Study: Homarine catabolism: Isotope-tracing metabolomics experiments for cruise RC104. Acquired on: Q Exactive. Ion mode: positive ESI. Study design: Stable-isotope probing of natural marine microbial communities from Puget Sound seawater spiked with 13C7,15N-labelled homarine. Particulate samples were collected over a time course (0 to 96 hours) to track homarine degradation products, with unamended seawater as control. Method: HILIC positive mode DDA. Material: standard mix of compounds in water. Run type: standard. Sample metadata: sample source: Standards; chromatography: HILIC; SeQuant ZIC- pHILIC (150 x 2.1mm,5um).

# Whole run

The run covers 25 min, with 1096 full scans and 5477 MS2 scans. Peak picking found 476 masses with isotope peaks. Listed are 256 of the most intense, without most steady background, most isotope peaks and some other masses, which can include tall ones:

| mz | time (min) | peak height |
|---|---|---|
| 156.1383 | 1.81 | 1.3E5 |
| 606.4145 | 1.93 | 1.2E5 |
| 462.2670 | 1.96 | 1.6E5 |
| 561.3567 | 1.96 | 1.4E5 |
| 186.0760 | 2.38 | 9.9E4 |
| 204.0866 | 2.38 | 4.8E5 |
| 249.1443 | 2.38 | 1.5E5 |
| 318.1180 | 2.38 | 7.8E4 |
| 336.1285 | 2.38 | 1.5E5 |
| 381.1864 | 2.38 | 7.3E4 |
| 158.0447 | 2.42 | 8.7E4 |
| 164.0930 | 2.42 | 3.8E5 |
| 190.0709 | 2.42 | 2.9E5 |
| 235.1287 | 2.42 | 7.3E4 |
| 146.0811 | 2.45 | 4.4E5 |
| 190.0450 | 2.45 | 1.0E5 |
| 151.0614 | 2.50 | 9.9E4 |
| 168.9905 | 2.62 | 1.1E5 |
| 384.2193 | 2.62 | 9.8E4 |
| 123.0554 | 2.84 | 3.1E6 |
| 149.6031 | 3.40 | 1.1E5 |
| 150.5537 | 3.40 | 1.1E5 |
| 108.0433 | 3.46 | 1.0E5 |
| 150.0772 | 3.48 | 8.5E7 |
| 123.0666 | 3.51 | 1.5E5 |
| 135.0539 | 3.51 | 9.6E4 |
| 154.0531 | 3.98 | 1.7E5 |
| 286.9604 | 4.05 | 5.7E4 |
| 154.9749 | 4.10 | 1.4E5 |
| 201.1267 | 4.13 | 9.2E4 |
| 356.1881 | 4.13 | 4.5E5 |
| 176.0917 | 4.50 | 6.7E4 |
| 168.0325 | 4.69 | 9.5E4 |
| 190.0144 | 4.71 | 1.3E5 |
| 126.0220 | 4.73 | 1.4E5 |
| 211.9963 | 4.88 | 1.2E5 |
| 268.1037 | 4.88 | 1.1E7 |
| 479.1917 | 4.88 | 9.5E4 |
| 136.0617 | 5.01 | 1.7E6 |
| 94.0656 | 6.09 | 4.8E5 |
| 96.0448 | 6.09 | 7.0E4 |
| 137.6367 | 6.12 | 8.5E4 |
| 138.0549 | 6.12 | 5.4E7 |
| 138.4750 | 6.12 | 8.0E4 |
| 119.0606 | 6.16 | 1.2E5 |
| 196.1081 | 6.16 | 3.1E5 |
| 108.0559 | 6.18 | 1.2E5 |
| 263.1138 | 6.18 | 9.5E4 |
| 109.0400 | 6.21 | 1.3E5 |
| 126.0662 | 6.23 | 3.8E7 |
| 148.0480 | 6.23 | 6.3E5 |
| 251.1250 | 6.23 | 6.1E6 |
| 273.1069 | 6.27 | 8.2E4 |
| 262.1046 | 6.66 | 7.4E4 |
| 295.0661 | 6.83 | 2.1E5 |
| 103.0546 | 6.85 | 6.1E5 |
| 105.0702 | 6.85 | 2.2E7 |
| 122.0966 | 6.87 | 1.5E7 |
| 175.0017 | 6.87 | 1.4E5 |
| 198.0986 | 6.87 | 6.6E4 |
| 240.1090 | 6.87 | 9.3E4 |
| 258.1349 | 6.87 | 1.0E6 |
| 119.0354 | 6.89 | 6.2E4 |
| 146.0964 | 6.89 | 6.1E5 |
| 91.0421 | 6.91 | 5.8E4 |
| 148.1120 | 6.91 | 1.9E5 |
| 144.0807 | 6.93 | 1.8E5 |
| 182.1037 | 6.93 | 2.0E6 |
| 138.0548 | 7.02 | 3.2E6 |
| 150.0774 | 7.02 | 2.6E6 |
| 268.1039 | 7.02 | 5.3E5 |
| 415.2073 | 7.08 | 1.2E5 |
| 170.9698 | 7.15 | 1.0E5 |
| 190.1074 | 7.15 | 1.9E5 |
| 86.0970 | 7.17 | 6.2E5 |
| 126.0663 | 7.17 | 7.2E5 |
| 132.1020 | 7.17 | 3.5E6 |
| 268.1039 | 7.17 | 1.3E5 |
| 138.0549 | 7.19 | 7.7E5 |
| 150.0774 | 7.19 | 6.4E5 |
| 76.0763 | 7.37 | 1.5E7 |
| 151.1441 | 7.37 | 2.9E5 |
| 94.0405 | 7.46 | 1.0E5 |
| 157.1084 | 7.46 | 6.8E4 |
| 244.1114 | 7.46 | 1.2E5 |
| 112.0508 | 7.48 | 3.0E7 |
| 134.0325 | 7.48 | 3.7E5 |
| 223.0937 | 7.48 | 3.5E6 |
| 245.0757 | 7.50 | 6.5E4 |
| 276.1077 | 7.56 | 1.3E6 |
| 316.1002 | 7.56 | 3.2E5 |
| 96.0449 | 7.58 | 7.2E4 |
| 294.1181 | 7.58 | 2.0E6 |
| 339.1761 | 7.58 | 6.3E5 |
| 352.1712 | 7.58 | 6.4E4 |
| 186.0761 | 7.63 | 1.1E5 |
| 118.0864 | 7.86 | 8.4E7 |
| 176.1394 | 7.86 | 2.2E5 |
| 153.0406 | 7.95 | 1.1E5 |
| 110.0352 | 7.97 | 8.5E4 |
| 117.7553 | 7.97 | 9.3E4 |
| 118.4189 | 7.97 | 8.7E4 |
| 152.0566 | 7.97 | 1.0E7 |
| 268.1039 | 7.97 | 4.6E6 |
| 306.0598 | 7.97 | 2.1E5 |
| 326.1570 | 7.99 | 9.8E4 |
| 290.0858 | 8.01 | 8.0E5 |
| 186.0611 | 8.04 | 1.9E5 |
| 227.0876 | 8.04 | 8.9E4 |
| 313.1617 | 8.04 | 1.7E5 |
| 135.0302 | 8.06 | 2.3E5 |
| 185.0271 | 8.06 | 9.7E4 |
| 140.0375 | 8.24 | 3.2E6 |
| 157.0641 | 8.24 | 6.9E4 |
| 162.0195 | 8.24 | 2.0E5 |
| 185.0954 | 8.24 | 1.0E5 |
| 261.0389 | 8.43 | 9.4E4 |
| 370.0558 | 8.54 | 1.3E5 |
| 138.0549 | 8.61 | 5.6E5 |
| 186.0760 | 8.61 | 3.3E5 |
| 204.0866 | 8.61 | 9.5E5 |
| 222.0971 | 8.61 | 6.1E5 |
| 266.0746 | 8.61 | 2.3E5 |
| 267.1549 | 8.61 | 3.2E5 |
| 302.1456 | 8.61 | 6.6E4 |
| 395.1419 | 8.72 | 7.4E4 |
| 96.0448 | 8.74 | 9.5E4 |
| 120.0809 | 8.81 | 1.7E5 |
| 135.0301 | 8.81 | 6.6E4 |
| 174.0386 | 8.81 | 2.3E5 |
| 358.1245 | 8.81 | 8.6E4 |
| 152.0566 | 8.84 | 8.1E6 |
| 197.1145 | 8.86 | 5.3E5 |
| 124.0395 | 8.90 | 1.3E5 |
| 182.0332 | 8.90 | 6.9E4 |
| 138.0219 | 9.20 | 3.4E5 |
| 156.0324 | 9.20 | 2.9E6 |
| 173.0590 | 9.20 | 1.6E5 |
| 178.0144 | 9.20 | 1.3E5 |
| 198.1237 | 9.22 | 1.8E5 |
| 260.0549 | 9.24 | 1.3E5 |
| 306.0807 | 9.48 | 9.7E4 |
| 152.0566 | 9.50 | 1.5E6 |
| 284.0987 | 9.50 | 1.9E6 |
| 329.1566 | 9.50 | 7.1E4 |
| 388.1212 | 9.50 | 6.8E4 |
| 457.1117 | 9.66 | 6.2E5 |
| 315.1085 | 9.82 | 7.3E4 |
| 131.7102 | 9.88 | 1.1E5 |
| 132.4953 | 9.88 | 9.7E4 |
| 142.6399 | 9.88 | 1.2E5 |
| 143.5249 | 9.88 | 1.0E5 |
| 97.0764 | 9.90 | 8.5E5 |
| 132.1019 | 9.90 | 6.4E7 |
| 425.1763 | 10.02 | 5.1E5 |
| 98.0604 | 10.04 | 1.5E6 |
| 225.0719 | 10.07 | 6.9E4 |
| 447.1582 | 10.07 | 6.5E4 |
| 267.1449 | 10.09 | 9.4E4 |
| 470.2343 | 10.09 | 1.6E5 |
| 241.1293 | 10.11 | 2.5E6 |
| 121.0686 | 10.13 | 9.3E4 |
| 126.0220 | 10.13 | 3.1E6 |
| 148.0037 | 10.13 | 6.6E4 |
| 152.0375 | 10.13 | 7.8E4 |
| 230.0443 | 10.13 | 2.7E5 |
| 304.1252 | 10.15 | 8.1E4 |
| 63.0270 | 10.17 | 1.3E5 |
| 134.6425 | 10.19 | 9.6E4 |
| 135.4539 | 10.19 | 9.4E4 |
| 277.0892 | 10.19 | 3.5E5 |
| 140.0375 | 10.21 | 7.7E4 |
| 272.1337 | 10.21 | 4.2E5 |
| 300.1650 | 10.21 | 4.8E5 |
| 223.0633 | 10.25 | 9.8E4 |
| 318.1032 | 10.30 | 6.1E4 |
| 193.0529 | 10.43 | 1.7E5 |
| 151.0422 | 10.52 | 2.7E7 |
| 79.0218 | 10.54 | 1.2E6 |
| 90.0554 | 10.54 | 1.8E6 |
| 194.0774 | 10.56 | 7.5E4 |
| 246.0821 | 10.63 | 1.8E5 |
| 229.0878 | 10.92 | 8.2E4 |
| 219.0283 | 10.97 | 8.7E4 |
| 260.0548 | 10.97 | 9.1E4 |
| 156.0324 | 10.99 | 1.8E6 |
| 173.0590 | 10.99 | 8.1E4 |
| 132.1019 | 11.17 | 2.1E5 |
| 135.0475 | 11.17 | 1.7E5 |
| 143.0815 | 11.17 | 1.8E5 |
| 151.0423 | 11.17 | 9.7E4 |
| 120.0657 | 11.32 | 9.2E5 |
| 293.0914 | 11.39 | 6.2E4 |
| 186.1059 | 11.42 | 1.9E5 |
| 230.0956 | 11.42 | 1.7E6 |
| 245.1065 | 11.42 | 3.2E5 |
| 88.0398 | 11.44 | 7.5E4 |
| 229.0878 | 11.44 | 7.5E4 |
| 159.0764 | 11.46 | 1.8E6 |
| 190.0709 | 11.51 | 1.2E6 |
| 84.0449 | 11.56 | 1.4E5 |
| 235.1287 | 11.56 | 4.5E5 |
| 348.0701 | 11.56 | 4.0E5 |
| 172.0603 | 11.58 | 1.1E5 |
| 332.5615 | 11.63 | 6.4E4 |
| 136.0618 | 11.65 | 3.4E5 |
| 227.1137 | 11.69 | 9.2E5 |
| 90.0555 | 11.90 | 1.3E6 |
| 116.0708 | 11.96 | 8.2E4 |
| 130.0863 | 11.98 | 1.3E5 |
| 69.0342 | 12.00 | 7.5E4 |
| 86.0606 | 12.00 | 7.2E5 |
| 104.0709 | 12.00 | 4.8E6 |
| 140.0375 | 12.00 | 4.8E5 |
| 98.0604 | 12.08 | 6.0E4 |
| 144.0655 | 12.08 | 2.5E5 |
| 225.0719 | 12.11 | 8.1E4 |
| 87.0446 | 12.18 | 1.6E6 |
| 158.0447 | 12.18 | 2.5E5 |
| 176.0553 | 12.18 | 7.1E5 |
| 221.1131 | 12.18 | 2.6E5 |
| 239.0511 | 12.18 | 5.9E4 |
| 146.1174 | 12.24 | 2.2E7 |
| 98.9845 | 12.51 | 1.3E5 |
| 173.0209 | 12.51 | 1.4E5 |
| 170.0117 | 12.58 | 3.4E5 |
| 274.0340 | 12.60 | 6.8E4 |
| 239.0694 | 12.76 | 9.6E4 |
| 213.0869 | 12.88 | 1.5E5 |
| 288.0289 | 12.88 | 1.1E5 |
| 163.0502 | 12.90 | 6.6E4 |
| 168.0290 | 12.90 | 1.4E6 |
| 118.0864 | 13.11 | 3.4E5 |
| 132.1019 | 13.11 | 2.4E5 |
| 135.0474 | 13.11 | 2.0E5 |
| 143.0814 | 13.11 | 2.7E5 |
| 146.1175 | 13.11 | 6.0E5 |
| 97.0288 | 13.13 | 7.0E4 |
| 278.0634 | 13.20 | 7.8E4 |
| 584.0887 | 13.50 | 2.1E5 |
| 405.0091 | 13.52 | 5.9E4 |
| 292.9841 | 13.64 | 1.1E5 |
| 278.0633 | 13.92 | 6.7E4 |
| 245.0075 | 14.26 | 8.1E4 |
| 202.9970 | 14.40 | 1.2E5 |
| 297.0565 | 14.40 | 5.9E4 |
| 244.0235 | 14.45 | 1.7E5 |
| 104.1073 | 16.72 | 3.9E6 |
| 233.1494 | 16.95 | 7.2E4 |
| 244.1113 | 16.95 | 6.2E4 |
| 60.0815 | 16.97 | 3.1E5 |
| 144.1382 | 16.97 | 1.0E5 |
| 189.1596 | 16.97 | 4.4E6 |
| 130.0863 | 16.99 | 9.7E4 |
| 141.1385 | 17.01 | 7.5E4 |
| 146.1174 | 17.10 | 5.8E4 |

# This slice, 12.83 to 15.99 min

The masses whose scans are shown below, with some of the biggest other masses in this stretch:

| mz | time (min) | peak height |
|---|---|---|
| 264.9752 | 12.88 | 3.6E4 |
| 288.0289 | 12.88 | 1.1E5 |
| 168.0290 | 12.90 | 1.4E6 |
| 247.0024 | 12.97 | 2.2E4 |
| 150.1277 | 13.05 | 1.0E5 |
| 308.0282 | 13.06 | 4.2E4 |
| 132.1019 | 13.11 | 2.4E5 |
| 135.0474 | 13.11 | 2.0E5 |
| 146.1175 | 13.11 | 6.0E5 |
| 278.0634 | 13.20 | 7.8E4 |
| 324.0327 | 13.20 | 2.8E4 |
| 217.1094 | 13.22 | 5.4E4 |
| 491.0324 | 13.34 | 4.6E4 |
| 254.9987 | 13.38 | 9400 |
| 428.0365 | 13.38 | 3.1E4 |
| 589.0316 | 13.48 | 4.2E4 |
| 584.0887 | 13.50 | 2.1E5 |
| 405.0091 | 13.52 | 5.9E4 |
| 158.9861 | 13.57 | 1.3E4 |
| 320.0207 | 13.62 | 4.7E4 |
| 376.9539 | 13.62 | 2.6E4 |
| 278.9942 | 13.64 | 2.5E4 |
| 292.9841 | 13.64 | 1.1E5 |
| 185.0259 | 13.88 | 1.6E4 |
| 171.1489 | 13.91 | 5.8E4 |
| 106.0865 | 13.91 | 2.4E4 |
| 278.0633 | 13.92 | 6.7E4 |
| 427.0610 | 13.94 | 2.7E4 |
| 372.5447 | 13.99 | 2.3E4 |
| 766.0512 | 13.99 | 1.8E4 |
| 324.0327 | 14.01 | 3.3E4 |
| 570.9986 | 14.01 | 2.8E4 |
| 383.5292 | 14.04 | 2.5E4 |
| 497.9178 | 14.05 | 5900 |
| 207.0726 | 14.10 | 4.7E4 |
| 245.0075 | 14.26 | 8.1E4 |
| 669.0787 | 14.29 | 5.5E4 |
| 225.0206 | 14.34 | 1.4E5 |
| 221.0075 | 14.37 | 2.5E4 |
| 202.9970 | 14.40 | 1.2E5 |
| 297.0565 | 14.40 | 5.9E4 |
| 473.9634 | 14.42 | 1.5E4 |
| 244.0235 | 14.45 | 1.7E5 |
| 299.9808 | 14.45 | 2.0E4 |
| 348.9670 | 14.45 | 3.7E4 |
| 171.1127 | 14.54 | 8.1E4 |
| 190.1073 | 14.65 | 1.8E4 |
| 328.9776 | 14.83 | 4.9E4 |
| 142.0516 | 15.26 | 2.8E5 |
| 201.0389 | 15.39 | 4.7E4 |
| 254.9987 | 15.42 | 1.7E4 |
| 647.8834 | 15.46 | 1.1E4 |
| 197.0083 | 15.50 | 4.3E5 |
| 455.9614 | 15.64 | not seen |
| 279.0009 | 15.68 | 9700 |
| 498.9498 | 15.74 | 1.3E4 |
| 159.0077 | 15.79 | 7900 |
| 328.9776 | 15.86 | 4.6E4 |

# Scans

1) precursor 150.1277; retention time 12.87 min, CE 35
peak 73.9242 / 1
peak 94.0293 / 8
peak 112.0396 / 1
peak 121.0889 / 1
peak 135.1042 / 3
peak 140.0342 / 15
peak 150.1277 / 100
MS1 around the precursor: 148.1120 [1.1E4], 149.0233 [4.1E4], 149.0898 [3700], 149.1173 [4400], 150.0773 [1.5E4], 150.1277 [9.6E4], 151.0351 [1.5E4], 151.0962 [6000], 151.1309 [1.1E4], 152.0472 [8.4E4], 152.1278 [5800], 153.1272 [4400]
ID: Ion formula probably C10H16N+.

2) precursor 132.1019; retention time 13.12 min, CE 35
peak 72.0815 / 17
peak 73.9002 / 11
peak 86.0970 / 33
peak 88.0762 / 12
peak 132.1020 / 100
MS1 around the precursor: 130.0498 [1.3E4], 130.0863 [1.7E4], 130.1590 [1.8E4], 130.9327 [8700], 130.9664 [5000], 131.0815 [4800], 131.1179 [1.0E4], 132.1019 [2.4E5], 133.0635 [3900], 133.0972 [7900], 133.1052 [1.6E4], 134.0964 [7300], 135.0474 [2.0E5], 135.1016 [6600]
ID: C6H14NO2+; most likely C6H13NO2 as [M+H]+. No structure assigned.
Annotated peaks: 132.1020 precursor | 88.0762 C4H10NO+ (loss of C2H4O) | 86.0970 C5H12N+ (loss of CH2O2) | 72.0815 C4H10N+ (loss of C2H4O2)
Chance of each structure for C6H13NO2 [M+H]+: Isoleucine, CCC(C)C(N)C(=O)O, p=11% | not listed, p=89%

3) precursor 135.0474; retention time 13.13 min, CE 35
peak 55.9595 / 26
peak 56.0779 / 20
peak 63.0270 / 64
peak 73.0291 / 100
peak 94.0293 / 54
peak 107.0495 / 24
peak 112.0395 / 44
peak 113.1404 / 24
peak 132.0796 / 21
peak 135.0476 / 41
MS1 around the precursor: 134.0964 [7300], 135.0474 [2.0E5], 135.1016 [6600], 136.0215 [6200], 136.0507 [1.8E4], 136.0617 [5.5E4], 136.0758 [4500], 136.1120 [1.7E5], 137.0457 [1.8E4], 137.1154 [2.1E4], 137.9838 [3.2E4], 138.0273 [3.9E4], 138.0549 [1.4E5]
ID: Ion formula probably C5H11O2S+.

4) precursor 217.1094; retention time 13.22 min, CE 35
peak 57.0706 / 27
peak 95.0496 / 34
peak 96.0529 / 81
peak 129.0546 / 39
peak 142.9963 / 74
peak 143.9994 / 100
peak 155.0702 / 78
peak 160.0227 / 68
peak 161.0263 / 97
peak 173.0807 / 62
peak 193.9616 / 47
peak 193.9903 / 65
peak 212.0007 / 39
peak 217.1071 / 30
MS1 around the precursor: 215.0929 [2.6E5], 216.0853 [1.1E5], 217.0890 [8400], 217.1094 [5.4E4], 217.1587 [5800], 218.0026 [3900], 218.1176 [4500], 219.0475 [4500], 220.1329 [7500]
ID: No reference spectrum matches. No formula scored well. By mass alone: 95.0496 C6H7O+.

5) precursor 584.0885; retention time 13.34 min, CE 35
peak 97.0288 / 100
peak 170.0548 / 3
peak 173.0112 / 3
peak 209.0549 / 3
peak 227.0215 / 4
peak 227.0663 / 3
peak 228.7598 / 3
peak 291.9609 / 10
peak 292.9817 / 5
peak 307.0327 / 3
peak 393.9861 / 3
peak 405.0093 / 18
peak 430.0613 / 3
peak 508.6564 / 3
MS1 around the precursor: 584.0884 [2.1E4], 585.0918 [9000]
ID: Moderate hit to Uridine diphosphate glucose, O=c1ccn(C2OC(COP(=O)(O)OP(=O)(O)OC3OC(CO)C(O)C(O)C3O)C(O)C2O)c(=O)[nH]1; C15H24N2O17P2 as [M+NH4]+. The formula is firmer than the structure. (Nucleosides, nucleotides, and analogues / Pyrimidine nucleotides).
Annotated peaks: 405.0093 C9H15N2O12P2+ | 307.0327 C9H12N2O8P+ | 292.9817 C7H6N2O9P+ | 227.0663 C9H11N2O5+ | 97.0288 C5H5O2+

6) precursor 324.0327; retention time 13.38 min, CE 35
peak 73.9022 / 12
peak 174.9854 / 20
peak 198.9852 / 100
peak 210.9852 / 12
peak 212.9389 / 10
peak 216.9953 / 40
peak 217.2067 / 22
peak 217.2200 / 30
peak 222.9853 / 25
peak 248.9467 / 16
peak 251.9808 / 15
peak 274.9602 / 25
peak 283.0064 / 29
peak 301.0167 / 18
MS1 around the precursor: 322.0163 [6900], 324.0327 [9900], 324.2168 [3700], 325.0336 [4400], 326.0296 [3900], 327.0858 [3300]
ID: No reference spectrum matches. No formula scored well.

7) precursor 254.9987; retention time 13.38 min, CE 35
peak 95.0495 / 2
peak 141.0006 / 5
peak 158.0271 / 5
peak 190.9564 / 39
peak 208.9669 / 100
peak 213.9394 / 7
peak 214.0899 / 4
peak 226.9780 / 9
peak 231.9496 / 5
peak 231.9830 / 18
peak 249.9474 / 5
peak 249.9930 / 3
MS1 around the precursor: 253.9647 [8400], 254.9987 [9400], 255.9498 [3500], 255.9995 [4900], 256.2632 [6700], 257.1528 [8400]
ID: Reads as inorganic or metal-containing ion.

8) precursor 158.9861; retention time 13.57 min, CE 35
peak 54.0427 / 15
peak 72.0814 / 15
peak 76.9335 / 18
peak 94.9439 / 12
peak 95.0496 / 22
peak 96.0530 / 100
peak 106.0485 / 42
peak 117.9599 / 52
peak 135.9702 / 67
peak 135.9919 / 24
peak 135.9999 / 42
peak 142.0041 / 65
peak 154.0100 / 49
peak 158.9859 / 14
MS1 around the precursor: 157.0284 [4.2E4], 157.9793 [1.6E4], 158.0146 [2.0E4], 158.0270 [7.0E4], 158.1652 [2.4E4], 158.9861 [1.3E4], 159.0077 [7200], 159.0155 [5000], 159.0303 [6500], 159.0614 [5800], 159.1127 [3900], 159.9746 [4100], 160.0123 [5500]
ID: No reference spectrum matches. No formula scored well. The spectrum may be mixed.

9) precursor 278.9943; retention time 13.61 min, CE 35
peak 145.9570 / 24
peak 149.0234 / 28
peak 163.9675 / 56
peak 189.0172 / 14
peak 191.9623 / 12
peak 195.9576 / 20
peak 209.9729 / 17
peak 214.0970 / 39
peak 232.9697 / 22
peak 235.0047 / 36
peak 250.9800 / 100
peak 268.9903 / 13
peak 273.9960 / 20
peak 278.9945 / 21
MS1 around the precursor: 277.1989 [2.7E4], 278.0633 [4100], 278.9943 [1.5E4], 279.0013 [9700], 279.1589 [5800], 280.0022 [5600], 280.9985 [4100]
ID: Reads as inorganic or metal-containing ion. The spectrum may be mixed.

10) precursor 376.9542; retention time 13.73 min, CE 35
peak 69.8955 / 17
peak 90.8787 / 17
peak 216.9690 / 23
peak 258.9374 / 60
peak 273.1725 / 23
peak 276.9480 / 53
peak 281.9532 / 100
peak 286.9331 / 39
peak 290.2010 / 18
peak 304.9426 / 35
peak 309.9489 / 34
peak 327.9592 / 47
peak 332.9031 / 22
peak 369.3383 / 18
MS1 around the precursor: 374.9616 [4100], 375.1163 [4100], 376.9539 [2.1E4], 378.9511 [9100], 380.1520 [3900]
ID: Reads as inorganic or metal-containing ion.

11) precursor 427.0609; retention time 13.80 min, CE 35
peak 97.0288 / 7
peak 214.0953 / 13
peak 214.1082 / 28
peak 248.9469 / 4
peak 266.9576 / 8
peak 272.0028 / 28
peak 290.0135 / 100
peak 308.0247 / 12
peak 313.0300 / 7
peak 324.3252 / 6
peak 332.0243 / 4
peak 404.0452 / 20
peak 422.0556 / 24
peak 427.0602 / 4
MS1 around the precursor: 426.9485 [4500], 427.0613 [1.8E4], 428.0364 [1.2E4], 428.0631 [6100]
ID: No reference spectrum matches. No formula scored well. By mass alone: 97.0288 C5H5O2+.

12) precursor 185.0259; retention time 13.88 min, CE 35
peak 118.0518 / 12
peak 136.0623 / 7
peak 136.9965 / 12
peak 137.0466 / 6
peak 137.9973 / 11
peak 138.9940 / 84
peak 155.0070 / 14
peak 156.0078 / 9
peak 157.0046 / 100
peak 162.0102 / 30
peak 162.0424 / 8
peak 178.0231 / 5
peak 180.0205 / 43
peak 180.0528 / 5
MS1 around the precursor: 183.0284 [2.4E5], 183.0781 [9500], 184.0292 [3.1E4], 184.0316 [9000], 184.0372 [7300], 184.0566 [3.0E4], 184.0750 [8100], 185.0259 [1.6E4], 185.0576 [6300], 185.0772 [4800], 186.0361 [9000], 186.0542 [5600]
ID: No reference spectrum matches. No formula scored well.

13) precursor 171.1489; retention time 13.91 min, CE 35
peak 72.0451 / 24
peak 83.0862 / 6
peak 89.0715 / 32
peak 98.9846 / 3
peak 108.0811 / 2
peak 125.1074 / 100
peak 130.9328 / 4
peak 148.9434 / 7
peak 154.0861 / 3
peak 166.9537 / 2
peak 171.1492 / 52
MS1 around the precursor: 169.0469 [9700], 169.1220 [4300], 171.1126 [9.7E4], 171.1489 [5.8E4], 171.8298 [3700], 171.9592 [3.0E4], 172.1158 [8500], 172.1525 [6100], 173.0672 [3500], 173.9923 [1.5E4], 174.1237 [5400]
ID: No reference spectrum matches. Formula candidates: C9H19N2O+, score 0.72. If right, neutral C9H18N2O, [M+H]+. If C9H19N2O+: peaks explained: 125.1074 C7H13N2+, 89.0715 C3H9N2O+, 83.0862 C6H11+, 72.0451 C3H6NO+. Precursor loses C2H6O to 125.1074. The spectrum may be mixed.

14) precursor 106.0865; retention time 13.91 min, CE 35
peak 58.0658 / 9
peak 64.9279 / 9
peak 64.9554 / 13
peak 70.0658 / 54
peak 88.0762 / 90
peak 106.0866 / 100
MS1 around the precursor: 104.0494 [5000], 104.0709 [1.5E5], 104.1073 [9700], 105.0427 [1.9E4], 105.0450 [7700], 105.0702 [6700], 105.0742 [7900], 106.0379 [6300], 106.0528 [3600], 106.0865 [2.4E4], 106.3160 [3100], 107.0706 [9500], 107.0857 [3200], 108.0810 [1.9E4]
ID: [M+H]+ of C4H11NO2; probably Diethanolamine, OCCNCCO or a near isomer. Class: Organonitrogen compounds.
Annotated peaks: 106.0866 precursor | 88.0762 C4H10NO+ (loss of H2O) | 70.0658 C4H8N+ (loss of 2 H2O) | 58.0658 C3H8N+ (loss of CH4O2)
Chance of each structure for C4H11NO2 [M+H]+: Diethanolamine, OCCNCCO, p=43% | not listed, p=57%

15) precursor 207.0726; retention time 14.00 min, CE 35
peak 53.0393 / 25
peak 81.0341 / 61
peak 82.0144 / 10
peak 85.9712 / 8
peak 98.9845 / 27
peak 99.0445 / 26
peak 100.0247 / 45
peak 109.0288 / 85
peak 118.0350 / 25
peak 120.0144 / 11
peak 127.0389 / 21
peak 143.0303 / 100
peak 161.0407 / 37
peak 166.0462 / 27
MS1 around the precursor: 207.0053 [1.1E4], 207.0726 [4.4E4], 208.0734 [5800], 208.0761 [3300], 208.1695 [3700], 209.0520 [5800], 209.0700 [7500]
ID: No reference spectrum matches. No formula scored well. By mass alone: 127.0389 C6H7O3+, 109.0288 C6H5O2+, 99.0445 C5H7O2+.

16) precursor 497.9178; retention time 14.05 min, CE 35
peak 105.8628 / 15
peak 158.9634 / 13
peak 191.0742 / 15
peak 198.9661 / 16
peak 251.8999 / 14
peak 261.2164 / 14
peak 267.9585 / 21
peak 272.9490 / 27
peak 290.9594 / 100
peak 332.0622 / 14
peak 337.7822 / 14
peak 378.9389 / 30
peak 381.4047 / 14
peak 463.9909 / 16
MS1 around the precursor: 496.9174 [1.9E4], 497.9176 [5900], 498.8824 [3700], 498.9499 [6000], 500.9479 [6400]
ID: Reads as inorganic or metal-containing ion.

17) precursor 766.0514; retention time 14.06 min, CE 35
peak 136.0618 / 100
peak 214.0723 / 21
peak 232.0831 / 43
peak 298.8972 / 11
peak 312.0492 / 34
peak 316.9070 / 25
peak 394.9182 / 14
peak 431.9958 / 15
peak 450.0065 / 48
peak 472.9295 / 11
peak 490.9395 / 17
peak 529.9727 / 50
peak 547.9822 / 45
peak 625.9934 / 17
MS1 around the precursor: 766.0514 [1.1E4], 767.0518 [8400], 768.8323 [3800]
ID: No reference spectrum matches. No formula scored well. By mass alone: 136.0618 C5H6N5+. Commonly read as 136.0618 (protonated adenine), though other structures fit.

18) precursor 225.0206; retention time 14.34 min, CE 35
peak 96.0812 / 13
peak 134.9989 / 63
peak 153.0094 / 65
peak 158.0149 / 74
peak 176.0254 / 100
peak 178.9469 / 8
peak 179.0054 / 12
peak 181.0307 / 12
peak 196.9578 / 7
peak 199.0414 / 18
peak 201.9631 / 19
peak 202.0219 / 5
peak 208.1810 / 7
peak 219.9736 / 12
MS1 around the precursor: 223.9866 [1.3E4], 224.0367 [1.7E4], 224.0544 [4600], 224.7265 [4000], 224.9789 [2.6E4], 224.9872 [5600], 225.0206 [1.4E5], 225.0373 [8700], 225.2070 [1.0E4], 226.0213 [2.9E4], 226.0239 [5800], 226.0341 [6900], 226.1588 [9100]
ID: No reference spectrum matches. No formula scored well. Precursor loses CO2 to 181.0307.

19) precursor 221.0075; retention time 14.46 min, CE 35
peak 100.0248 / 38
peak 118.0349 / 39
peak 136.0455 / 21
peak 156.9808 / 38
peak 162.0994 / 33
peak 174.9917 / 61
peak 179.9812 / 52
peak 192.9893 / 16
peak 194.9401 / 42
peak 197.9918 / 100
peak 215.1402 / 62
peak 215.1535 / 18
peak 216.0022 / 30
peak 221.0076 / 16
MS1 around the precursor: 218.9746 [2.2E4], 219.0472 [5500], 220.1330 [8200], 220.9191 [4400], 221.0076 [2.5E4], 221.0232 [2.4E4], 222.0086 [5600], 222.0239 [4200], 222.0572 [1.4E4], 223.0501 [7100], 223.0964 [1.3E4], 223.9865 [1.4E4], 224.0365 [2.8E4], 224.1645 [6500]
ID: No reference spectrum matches. No formula scored well. The spectrum may be mixed.

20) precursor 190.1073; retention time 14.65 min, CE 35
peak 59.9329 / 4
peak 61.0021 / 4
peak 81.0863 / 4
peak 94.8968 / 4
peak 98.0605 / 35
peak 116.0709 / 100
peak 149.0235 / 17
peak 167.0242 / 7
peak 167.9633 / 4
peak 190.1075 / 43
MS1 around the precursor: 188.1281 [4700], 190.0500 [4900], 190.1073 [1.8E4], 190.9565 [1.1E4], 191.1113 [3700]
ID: Ion formula probably C8H16NO4+. The call may need more than this one scan.
Annotated peaks: 190.1075 precursor | 116.0709 C5H10NO2+ (loss of C3H6O2) | 98.0605 C5H8NO+ (loss of C3H8O3)

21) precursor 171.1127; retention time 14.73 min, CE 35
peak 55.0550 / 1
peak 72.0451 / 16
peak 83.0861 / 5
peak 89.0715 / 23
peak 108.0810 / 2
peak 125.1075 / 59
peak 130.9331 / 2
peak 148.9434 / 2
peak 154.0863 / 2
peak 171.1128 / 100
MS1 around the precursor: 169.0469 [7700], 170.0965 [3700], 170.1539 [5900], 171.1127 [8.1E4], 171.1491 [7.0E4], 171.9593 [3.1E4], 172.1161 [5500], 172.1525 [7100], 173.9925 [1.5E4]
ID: C8H15N2O2+; most likely C8H14N2O2 as [M+H]+. No structure assigned. The spectrum may be mixed.
Annotated peaks: 171.1128 precursor | 125.1075 C7H13N2+ (loss of CH2O2) | 89.0715 C3H9N2O+ (loss of C5H6O) | 83.0861 C6H11+ (loss of C2H4N2O2) | 72.0451 C3H6NO+ (loss of C5H9NO)

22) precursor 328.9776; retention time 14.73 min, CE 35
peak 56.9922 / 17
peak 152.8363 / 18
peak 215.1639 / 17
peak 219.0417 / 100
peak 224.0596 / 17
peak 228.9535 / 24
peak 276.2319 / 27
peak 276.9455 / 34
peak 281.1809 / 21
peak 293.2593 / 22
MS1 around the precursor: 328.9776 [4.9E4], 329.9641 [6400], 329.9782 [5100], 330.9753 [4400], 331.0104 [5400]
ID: Reads as inorganic or metal-containing ion. A better scan would help confirm this.

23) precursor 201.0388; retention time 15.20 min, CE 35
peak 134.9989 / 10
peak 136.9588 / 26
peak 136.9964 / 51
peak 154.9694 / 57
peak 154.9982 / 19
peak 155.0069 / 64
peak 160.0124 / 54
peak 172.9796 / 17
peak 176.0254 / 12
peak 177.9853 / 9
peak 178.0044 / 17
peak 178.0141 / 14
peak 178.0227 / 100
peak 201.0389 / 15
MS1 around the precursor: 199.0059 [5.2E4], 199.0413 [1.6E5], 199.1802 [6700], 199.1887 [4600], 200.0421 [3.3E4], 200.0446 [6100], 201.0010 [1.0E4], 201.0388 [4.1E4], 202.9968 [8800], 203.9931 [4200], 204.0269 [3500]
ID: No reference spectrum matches. No formula scored well. Precursor loses C2H6O to 154.9982.

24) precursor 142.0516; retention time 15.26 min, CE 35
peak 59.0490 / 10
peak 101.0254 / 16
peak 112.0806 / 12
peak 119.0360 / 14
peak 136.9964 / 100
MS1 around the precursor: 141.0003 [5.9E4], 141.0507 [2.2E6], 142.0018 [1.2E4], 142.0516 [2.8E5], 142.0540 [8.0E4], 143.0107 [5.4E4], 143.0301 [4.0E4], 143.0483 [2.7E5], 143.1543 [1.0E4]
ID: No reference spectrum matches. No formula scored well. By mass alone: 59.0490 C3H7O+.

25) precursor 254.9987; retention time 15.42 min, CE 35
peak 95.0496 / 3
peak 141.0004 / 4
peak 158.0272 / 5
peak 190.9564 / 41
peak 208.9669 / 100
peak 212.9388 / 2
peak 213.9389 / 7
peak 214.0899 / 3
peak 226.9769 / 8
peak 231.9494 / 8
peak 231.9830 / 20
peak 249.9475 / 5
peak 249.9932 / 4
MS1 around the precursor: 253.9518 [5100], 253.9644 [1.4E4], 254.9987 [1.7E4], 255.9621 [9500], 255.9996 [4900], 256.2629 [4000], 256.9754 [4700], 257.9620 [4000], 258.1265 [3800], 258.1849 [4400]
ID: Reads as inorganic or metal-containing ion.

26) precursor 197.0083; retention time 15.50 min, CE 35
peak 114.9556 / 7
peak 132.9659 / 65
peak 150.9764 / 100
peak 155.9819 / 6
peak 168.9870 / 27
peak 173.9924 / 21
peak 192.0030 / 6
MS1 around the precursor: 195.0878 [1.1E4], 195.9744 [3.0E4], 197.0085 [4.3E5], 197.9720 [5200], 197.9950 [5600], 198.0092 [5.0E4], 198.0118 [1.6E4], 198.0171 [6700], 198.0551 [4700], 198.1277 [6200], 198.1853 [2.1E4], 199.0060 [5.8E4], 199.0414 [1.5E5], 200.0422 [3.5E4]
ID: Reads as inorganic or metal-containing ion.

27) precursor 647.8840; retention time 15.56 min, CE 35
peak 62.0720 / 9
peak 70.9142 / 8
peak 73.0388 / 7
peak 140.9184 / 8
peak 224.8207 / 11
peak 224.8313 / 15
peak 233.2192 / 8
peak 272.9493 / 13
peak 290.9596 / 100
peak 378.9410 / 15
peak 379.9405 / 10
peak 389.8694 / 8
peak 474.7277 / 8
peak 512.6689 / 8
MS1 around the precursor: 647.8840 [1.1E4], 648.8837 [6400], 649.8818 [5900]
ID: Reads as inorganic or metal-containing ion.

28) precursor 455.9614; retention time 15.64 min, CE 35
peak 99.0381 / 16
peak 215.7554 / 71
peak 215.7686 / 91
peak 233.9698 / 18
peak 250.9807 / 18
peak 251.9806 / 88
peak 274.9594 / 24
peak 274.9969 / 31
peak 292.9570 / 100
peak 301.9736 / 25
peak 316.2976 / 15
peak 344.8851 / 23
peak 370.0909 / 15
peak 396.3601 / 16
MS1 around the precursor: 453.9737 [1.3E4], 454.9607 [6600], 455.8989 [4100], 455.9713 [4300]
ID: Reads as inorganic or metal-containing ion.

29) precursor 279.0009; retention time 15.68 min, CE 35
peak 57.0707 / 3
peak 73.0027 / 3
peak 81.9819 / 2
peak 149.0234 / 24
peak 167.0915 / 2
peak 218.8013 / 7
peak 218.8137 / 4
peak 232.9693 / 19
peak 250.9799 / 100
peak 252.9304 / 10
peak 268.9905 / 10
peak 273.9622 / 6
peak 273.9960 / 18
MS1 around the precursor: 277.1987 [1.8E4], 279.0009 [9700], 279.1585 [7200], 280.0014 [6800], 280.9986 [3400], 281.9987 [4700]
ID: Reads as inorganic or metal-containing ion.

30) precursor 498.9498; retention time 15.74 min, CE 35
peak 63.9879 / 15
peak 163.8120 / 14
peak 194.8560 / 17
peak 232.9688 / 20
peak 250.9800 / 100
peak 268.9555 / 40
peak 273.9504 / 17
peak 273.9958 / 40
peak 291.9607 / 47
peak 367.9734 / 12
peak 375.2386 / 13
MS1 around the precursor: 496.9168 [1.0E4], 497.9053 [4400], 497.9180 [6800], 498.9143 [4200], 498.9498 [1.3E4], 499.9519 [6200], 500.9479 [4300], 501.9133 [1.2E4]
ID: Reads as inorganic or metal-containing ion.

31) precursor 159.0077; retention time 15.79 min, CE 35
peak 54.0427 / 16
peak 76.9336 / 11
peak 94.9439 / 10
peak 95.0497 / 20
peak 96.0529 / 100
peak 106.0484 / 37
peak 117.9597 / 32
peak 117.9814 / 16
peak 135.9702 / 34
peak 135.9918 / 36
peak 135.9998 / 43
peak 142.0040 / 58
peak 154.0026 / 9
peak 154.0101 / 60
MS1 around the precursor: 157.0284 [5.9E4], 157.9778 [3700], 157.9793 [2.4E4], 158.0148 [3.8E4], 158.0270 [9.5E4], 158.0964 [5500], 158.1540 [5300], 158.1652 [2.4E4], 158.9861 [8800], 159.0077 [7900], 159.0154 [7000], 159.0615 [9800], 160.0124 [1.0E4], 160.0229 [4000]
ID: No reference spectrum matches. No formula scored well. The spectrum may be mixed.

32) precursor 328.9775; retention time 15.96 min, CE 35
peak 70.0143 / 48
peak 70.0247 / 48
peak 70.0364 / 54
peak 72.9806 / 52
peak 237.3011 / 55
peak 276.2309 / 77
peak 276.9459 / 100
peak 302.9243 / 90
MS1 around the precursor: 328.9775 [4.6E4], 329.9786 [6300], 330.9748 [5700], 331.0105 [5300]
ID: Reads as inorganic or metal-containing ion. A better scan would help confirm this.

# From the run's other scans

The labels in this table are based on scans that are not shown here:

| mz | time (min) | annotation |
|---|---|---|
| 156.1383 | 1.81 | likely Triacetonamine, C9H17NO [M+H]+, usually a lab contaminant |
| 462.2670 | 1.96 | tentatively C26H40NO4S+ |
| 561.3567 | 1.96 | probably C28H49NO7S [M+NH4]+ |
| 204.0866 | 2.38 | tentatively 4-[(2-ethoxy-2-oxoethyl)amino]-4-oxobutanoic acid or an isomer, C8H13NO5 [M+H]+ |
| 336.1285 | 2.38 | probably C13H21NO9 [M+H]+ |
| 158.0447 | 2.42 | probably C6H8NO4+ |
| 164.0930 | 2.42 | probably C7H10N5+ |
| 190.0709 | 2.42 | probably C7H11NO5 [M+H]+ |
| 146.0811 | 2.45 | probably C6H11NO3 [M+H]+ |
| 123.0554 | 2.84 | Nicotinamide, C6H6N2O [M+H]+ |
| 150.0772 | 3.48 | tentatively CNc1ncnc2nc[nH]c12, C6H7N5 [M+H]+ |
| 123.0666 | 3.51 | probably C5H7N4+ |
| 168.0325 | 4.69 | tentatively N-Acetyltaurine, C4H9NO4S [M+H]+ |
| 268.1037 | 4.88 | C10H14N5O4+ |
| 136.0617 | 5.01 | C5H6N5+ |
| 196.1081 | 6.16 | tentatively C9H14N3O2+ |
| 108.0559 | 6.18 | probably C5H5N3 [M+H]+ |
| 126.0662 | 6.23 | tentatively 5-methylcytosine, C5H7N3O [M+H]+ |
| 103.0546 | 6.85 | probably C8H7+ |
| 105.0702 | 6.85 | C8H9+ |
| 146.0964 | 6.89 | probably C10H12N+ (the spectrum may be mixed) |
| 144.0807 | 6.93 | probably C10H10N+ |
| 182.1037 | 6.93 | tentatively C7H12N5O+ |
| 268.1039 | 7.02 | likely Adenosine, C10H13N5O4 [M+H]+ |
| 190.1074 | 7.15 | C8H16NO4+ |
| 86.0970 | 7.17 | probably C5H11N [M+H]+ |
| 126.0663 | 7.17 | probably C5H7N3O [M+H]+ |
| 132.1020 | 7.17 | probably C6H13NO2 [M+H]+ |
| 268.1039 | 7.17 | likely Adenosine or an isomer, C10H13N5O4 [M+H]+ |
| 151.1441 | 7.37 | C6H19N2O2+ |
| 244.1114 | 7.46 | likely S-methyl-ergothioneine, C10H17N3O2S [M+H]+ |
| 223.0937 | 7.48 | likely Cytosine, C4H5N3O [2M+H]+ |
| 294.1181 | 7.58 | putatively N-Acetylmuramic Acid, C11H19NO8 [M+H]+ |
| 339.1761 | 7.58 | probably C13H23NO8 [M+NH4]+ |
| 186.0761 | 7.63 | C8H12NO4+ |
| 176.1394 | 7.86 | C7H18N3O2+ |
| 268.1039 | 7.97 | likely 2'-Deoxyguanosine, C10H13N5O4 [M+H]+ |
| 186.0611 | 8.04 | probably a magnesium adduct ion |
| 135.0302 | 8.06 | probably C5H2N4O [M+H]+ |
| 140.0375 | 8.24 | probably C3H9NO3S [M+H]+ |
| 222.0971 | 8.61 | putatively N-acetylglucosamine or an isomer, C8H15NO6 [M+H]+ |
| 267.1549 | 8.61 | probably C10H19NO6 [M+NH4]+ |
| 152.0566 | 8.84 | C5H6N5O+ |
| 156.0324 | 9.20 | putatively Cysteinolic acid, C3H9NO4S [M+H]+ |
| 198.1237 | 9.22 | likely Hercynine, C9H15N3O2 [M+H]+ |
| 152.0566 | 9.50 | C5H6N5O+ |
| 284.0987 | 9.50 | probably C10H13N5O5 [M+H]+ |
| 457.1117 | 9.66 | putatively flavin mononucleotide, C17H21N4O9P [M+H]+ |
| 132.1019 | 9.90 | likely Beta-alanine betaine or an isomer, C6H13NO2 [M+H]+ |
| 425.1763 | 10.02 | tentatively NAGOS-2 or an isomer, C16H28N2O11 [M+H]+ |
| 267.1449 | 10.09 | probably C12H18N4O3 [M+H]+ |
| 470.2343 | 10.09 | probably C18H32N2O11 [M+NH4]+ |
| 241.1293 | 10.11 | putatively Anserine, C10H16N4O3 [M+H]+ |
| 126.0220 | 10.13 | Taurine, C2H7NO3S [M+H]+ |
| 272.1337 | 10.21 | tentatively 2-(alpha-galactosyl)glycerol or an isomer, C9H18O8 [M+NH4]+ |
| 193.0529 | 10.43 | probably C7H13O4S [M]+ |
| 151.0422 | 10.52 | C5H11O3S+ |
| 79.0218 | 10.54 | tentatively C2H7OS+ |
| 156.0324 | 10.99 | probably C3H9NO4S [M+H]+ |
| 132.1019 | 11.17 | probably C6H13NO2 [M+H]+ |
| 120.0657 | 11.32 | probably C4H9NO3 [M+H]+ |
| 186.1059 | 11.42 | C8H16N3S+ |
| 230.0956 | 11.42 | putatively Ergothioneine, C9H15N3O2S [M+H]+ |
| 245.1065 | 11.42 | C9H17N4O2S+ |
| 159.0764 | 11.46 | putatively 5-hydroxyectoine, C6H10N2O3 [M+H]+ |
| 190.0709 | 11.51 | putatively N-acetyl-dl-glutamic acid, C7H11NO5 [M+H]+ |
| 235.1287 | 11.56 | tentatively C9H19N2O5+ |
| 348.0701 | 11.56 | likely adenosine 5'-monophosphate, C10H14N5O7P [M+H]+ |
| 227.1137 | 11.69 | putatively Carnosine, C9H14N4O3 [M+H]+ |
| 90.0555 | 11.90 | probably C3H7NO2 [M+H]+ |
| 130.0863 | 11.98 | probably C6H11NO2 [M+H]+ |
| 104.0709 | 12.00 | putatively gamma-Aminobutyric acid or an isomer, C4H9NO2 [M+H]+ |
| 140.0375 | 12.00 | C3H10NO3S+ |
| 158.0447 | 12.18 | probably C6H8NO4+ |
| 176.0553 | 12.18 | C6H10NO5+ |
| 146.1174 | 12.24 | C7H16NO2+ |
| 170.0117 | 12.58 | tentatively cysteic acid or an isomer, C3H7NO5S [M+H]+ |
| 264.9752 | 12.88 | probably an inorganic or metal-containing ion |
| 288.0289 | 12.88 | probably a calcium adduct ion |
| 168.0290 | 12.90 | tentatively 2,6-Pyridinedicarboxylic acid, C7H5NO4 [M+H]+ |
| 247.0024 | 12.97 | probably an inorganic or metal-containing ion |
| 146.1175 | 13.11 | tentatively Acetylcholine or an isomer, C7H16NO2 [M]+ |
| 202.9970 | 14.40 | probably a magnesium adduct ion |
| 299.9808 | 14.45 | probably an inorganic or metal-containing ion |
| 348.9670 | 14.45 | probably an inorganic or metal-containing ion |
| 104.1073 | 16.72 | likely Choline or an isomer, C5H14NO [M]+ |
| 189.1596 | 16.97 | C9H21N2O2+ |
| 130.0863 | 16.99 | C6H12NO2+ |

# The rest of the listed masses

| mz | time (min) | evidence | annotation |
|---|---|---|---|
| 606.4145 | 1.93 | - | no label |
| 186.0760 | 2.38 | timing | probably [M+H-H2O]+ of the molecule that gives 204.0866 (C8H13NO5) |
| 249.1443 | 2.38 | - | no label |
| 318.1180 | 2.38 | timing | probably [M+H-H2O]+ of the molecule that gives 336.1285 (C13H21NO9) |
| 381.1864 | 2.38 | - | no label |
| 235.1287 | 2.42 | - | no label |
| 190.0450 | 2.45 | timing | probably [M+2Na-H]+ of the molecule that gives 146.0811 (C6H11NO3) |
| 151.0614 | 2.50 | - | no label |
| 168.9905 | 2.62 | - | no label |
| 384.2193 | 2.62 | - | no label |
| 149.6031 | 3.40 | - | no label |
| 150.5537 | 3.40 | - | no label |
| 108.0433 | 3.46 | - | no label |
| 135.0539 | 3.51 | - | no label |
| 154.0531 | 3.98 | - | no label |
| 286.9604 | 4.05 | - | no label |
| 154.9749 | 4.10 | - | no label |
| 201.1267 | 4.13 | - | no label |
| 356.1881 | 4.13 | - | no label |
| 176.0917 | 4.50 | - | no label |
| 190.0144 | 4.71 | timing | probably [M+Na]+ of the molecule that gives 168.0325 (tentatively N-Acetyltaurine) |
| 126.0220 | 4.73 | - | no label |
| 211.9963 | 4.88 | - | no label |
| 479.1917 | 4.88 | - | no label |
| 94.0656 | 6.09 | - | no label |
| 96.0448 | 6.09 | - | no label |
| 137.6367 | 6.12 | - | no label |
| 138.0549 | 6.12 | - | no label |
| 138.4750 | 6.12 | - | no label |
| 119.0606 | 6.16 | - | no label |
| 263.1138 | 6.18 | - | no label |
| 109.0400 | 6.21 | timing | probably [M+H-NH3]+ of the molecule that gives 126.0662 (tentatively 5-methylcytosine) |
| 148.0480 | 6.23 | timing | probably [M+Na]+ of the molecule that gives 126.0662 (tentatively 5-methylcytosine) |
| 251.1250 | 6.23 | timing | probably [2M+H]+ of the molecule that gives 126.0662 (tentatively 5-methylcytosine) |
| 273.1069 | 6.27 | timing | probably [2M+Na]+ of the molecule that gives 126.0662 (tentatively 5-methylcytosine) |
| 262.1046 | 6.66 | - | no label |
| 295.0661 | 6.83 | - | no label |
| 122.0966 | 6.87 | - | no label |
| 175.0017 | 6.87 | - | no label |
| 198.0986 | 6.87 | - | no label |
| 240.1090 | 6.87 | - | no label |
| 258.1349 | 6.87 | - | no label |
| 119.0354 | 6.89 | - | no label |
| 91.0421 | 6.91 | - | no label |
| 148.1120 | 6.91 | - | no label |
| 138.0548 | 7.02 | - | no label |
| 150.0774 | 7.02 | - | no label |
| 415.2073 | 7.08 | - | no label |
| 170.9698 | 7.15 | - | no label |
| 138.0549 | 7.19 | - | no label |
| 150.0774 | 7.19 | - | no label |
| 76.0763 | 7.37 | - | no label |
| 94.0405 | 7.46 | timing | probably [M+H-H2O]+ of the molecule that gives 223.0937 (likely Cytosine) |
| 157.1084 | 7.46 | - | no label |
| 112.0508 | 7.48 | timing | probably [M+H]+ of the molecule that gives 223.0937 (likely Cytosine) |
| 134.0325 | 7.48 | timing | probably [M+Na]+ of the molecule that gives 223.0937 (likely Cytosine) |
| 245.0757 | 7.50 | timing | probably [2M+Na]+ of the molecule that gives 223.0937 (likely Cytosine) |
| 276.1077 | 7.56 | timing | probably [M+H-H2O]+ of the molecule that gives 294.1181 (putatively N-Acetylmuramic Acid) |
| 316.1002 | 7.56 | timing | probably [M+Na]+ of the molecule that gives 294.1181 (putatively N-Acetylmuramic Acid) |
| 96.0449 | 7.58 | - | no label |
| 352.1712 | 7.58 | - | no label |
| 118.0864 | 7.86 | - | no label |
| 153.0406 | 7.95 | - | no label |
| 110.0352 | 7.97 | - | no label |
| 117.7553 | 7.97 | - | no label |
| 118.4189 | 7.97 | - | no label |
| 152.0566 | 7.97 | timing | probably [M+NH4]+ of the molecule that gives 135.0302 (C5H2N4O) |
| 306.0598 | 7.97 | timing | probably [M+K]+ of the molecule that gives 268.1039 (likely 2'-Deoxyguanosine) |
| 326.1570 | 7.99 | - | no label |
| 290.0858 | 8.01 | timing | probably [M+Na]+ of the molecule that gives 268.1039 (likely 2'-Deoxyguanosine) |
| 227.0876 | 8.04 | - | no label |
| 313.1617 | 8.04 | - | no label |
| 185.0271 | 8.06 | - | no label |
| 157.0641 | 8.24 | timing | probably [M+NH4]+ of the molecule that gives 140.0375 (C3H9NO3S) |
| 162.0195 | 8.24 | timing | probably [M+Na]+ of the molecule that gives 140.0375 (C3H9NO3S) |
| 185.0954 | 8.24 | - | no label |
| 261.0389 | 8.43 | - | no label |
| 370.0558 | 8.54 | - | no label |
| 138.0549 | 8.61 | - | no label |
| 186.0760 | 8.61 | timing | probably [M+H-2H2O]+ of the molecule that gives 222.0971 (putatively N-acetylglucosamine or an isomer) |
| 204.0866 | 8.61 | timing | probably [M+H-H2O]+ of the molecule that gives 222.0971 (putatively N-acetylglucosamine or an isomer) |
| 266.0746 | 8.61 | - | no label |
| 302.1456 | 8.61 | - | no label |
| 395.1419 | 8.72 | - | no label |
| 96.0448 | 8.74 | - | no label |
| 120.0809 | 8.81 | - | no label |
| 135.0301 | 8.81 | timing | probably [M+H-NH3]+ of the molecule that gives 152.0566 (C5H5N5O) |
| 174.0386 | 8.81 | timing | probably [M+Na]+ of the molecule that gives 152.0566 (C5H5N5O) |
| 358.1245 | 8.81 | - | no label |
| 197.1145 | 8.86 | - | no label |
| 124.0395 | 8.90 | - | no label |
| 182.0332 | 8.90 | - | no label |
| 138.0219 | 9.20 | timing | probably [M+H-H2O]+ of the molecule that gives 156.0324 (putatively Cysteinolic acid) |
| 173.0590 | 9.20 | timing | probably [M+NH4]+ of the molecule that gives 156.0324 (putatively Cysteinolic acid) |
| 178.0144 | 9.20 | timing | probably [M+Na]+ of the molecule that gives 156.0324 (putatively Cysteinolic acid) |
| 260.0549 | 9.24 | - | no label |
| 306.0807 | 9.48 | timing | probably [M+Na]+ of the molecule that gives 284.0987 (C10H13N5O5) |
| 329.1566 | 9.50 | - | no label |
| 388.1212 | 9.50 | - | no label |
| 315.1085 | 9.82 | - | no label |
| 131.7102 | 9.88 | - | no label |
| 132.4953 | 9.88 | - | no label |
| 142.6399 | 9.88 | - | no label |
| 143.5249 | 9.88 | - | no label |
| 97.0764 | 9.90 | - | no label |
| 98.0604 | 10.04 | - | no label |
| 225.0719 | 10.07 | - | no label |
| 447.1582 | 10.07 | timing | probably [M+Na]+ of the molecule that gives 425.1763 (tentatively NAGOS-2 or an isomer) |
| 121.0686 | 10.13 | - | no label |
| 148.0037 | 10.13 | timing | probably [M+Na]+ of the molecule that gives 126.0220 (Taurine) |
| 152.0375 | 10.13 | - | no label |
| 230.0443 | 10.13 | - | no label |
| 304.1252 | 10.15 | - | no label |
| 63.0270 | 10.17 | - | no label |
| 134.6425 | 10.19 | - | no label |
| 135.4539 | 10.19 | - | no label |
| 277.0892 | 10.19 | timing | probably [M+Na]+ of the molecule that gives 272.1337 (tentatively 2-(alpha-galactosyl)glycerol or an isomer) |
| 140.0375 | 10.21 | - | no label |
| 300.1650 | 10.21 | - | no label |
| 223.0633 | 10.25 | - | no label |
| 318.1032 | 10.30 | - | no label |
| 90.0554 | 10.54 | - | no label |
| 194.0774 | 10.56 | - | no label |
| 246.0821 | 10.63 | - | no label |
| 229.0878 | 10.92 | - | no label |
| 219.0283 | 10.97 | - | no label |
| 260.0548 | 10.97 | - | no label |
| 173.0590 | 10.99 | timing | probably [M+NH4]+ of the molecule that gives 156.0324 (C3H9NO4S) |
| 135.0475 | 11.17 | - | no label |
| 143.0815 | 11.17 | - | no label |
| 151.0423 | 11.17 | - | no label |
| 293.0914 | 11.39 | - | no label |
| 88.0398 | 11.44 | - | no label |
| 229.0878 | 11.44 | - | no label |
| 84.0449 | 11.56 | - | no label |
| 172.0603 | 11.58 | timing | probably [M+H-H2O]+ of the molecule that gives 190.0709 (putatively N-acetyl-dl-glutamic acid) |
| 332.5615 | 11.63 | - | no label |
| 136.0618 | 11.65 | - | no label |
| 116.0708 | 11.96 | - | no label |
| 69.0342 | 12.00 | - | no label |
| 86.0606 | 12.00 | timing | probably [M+H-H2O]+ of the molecule that gives 104.0709 (putatively gamma-Aminobutyric acid or an isomer) |
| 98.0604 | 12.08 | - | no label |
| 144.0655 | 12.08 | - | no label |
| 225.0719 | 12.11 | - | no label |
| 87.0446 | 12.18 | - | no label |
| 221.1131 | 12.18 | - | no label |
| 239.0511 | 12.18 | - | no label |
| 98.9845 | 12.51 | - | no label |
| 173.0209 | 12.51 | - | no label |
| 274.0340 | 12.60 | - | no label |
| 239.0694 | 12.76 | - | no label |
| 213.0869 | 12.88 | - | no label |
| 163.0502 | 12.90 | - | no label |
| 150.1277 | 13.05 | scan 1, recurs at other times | tentatively C10H16N+ (perhaps background, or a peak's tail) |
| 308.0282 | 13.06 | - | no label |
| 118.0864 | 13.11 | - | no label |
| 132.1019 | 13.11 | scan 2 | probably C6H13NO2 [M+H]+ |
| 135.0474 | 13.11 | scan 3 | tentatively C5H11O2S+ |
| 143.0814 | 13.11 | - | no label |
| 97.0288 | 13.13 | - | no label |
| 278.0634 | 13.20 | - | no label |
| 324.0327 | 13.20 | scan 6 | no label |
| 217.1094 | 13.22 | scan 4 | no label |
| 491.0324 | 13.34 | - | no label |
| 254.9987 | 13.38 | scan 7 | probably an inorganic or metal-containing ion |
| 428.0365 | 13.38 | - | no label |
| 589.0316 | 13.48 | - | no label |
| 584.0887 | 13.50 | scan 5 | tentatively Uridine diphosphate glucose or an isomer, C15H24N2O17P2 [M+NH4]+ |
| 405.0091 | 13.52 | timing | probably an in-source fragment of the molecule that gives 584.0887 (tentatively Uridine diphosphate glucose or an isomer) |
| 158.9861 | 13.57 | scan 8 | no label |
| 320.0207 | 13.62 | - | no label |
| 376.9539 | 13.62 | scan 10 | probably an inorganic or metal-containing ion |
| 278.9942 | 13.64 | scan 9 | probably an inorganic or metal-containing ion |
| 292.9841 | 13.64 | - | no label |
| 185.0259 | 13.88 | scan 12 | no label |
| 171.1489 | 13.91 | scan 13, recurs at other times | no label (perhaps background, or a peak's tail) |
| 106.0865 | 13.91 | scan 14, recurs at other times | likely Diethanolamine or an isomer, C4H11NO2 [M+H]+, usually a lab contaminant (perhaps background, or a peak's tail) |
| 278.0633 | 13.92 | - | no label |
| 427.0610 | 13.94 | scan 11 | no label |
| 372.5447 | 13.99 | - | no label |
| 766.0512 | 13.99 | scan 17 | no label |
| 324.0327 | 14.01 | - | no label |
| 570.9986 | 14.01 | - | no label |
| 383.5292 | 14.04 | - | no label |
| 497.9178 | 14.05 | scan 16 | probably an inorganic or metal-containing ion |
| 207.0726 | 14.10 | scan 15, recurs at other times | no label (perhaps background, or a peak's tail) |
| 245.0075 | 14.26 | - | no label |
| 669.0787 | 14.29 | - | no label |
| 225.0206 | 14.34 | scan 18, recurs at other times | no label (perhaps background, or a peak's tail) |
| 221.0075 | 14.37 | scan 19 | no label |
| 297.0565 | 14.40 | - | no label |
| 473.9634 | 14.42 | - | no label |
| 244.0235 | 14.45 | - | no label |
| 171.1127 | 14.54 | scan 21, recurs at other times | probably C8H14N2O2 [M+H]+ (the spectrum may be mixed) (perhaps background, or a peak's tail) |
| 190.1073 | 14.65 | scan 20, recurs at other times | tentatively C8H16NO4+ (perhaps background, or a peak's tail) |
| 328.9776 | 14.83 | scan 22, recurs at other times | probably an inorganic or metal-containing ion (perhaps background, or a peak's tail) |
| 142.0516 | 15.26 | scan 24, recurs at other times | no label (perhaps background, or a peak's tail) |
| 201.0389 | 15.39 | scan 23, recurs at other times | no label (perhaps background, or a peak's tail) |
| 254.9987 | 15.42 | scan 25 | probably an inorganic or metal-containing ion |
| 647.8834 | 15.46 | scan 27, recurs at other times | probably an inorganic or metal-containing ion (perhaps background, or a peak's tail) |
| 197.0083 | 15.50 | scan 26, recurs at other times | probably an inorganic or metal-containing ion (perhaps background, or a peak's tail) |
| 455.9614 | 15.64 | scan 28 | probably an inorganic or metal-containing ion (not in the survey scan, so doubtful) |
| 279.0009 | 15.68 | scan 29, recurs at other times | probably an inorganic or metal-containing ion (perhaps background, or a peak's tail) |
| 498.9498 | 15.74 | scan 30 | probably an inorganic or metal-containing ion |
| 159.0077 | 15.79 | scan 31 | no label |
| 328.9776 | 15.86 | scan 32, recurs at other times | probably an inorganic or metal-containing ion (perhaps background, or a peak's tail) |
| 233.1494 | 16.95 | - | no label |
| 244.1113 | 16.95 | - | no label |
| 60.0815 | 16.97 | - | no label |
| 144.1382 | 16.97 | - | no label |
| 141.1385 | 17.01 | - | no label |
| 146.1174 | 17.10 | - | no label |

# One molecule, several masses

- At 2.38 min, 2 masses probably come from one molecule, tentatively 4-[(2-ethoxy-2-oxoethyl)amino]-4-oxobutanoic acid or an isomer (C8H13NO5): 204.0866 [M+H]+ and 186.0760 [M+H-H2O]+.
- At 2.38 min, 2 masses probably come from one molecule, C13H21NO9: 336.1285 [M+H]+ and 318.1180 [M+H-H2O]+.
- At 2.45 min, 2 masses probably come from one molecule, C6H11NO3: 146.0811 [M+H]+ and 190.0450 [M+2Na-H]+.
- At 4.69 min, 2 masses probably come from one molecule, tentatively N-Acetyltaurine (C4H9NO4S): 168.0325 [M+H]+ and 190.0144 [M+Na]+.
- At 6.23 min, 5 masses probably come from one molecule, tentatively 5-methylcytosine (C5H7N3O): 126.0662 [M+H]+, 148.0480 [M+Na]+, 251.1250 [2M+H]+, 273.1069 [2M+Na]+ and 109.0400 [M+H-NH3]+.
- At 7.48 min, 5 masses probably come from one molecule, likely Cytosine (C4H5N3O): 223.0937 [2M+H]+, 112.0508 [M+H]+, 134.0325 [M+Na]+, 94.0405 [M+H-H2O]+ and 245.0757 [2M+Na]+.
- At 7.58 min, 3 masses probably come from one molecule, putatively N-Acetylmuramic Acid (C11H19NO8): 294.1181 [M+H]+, 316.1002 [M+Na]+ and 276.1077 [M+H-H2O]+.
- At 7.97 min, 3 masses probably come from one molecule, likely 2'-Deoxyguanosine (C10H13N5O4): 268.1039 [M+H]+, 290.0858 [M+Na]+ and 306.0598 [M+K]+.
- At 8.06 min, 2 masses probably come from one molecule, C5H2N4O: 135.0302 [M+H]+ and 152.0566 [M+NH4]+.
- At 8.24 min, 3 masses probably come from one molecule, C3H9NO3S: 140.0375 [M+H]+, 162.0195 [M+Na]+ and 157.0641 [M+NH4]+.
- At 8.61 min, 3 masses probably come from one molecule, putatively N-acetylglucosamine or an isomer (C8H15NO6): 222.0971 [M+H]+, 204.0866 [M+H-H2O]+ and 186.0760 [M+H-2H2O]+.
- At 8.84 min, 3 masses probably come from one molecule, C5H5N5O: 152.0566 [M+H]+, 174.0386 [M+Na]+ and 135.0301 [M+H-NH3]+.
- At 9.20 min, 4 masses probably come from one molecule, putatively Cysteinolic acid (C3H9NO4S): 156.0324 [M+H]+, 178.0144 [M+Na]+, 173.0590 [M+NH4]+ and 138.0219 [M+H-H2O]+.
- At 9.50 min, 2 masses probably come from one molecule, C10H13N5O5: 284.0987 [M+H]+ and 306.0807 [M+Na]+.
- At 10.02 min, 2 masses probably come from one molecule, tentatively NAGOS-2 or an isomer (C16H28N2O11): 425.1763 [M+H]+ and 447.1582 [M+Na]+.
- At 10.13 min, 2 masses probably come from one molecule, Taurine (C2H7NO3S): 126.0220 [M+H]+ and 148.0037 [M+Na]+.
- At 10.21 min, 2 masses probably come from one molecule, tentatively 2-(alpha-galactosyl)glycerol or an isomer (C9H18O8): 272.1337 [M+NH4]+ and 277.0892 [M+Na]+.
- At 10.99 min, 2 masses probably come from one molecule, C3H9NO4S: 156.0324 [M+H]+ and 173.0590 [M+NH4]+.
- At 11.51 min, 2 masses probably come from one molecule, putatively N-acetyl-dl-glutamic acid (C7H11NO5): 190.0709 [M+H]+ and 172.0603 [M+H-H2O]+.
- At 12.00 min, 2 masses probably come from one molecule, putatively gamma-Aminobutyric acid or an isomer (C4H9NO2): 104.0709 [M+H]+ and 86.0606 [M+H-H2O]+.
- At 13.50 min, 2 masses probably come from one molecule, tentatively Uridine diphosphate glucose or an isomer (C15H24N2O17P2): 584.0887 [M+NH4]+ and 405.0091 fragment.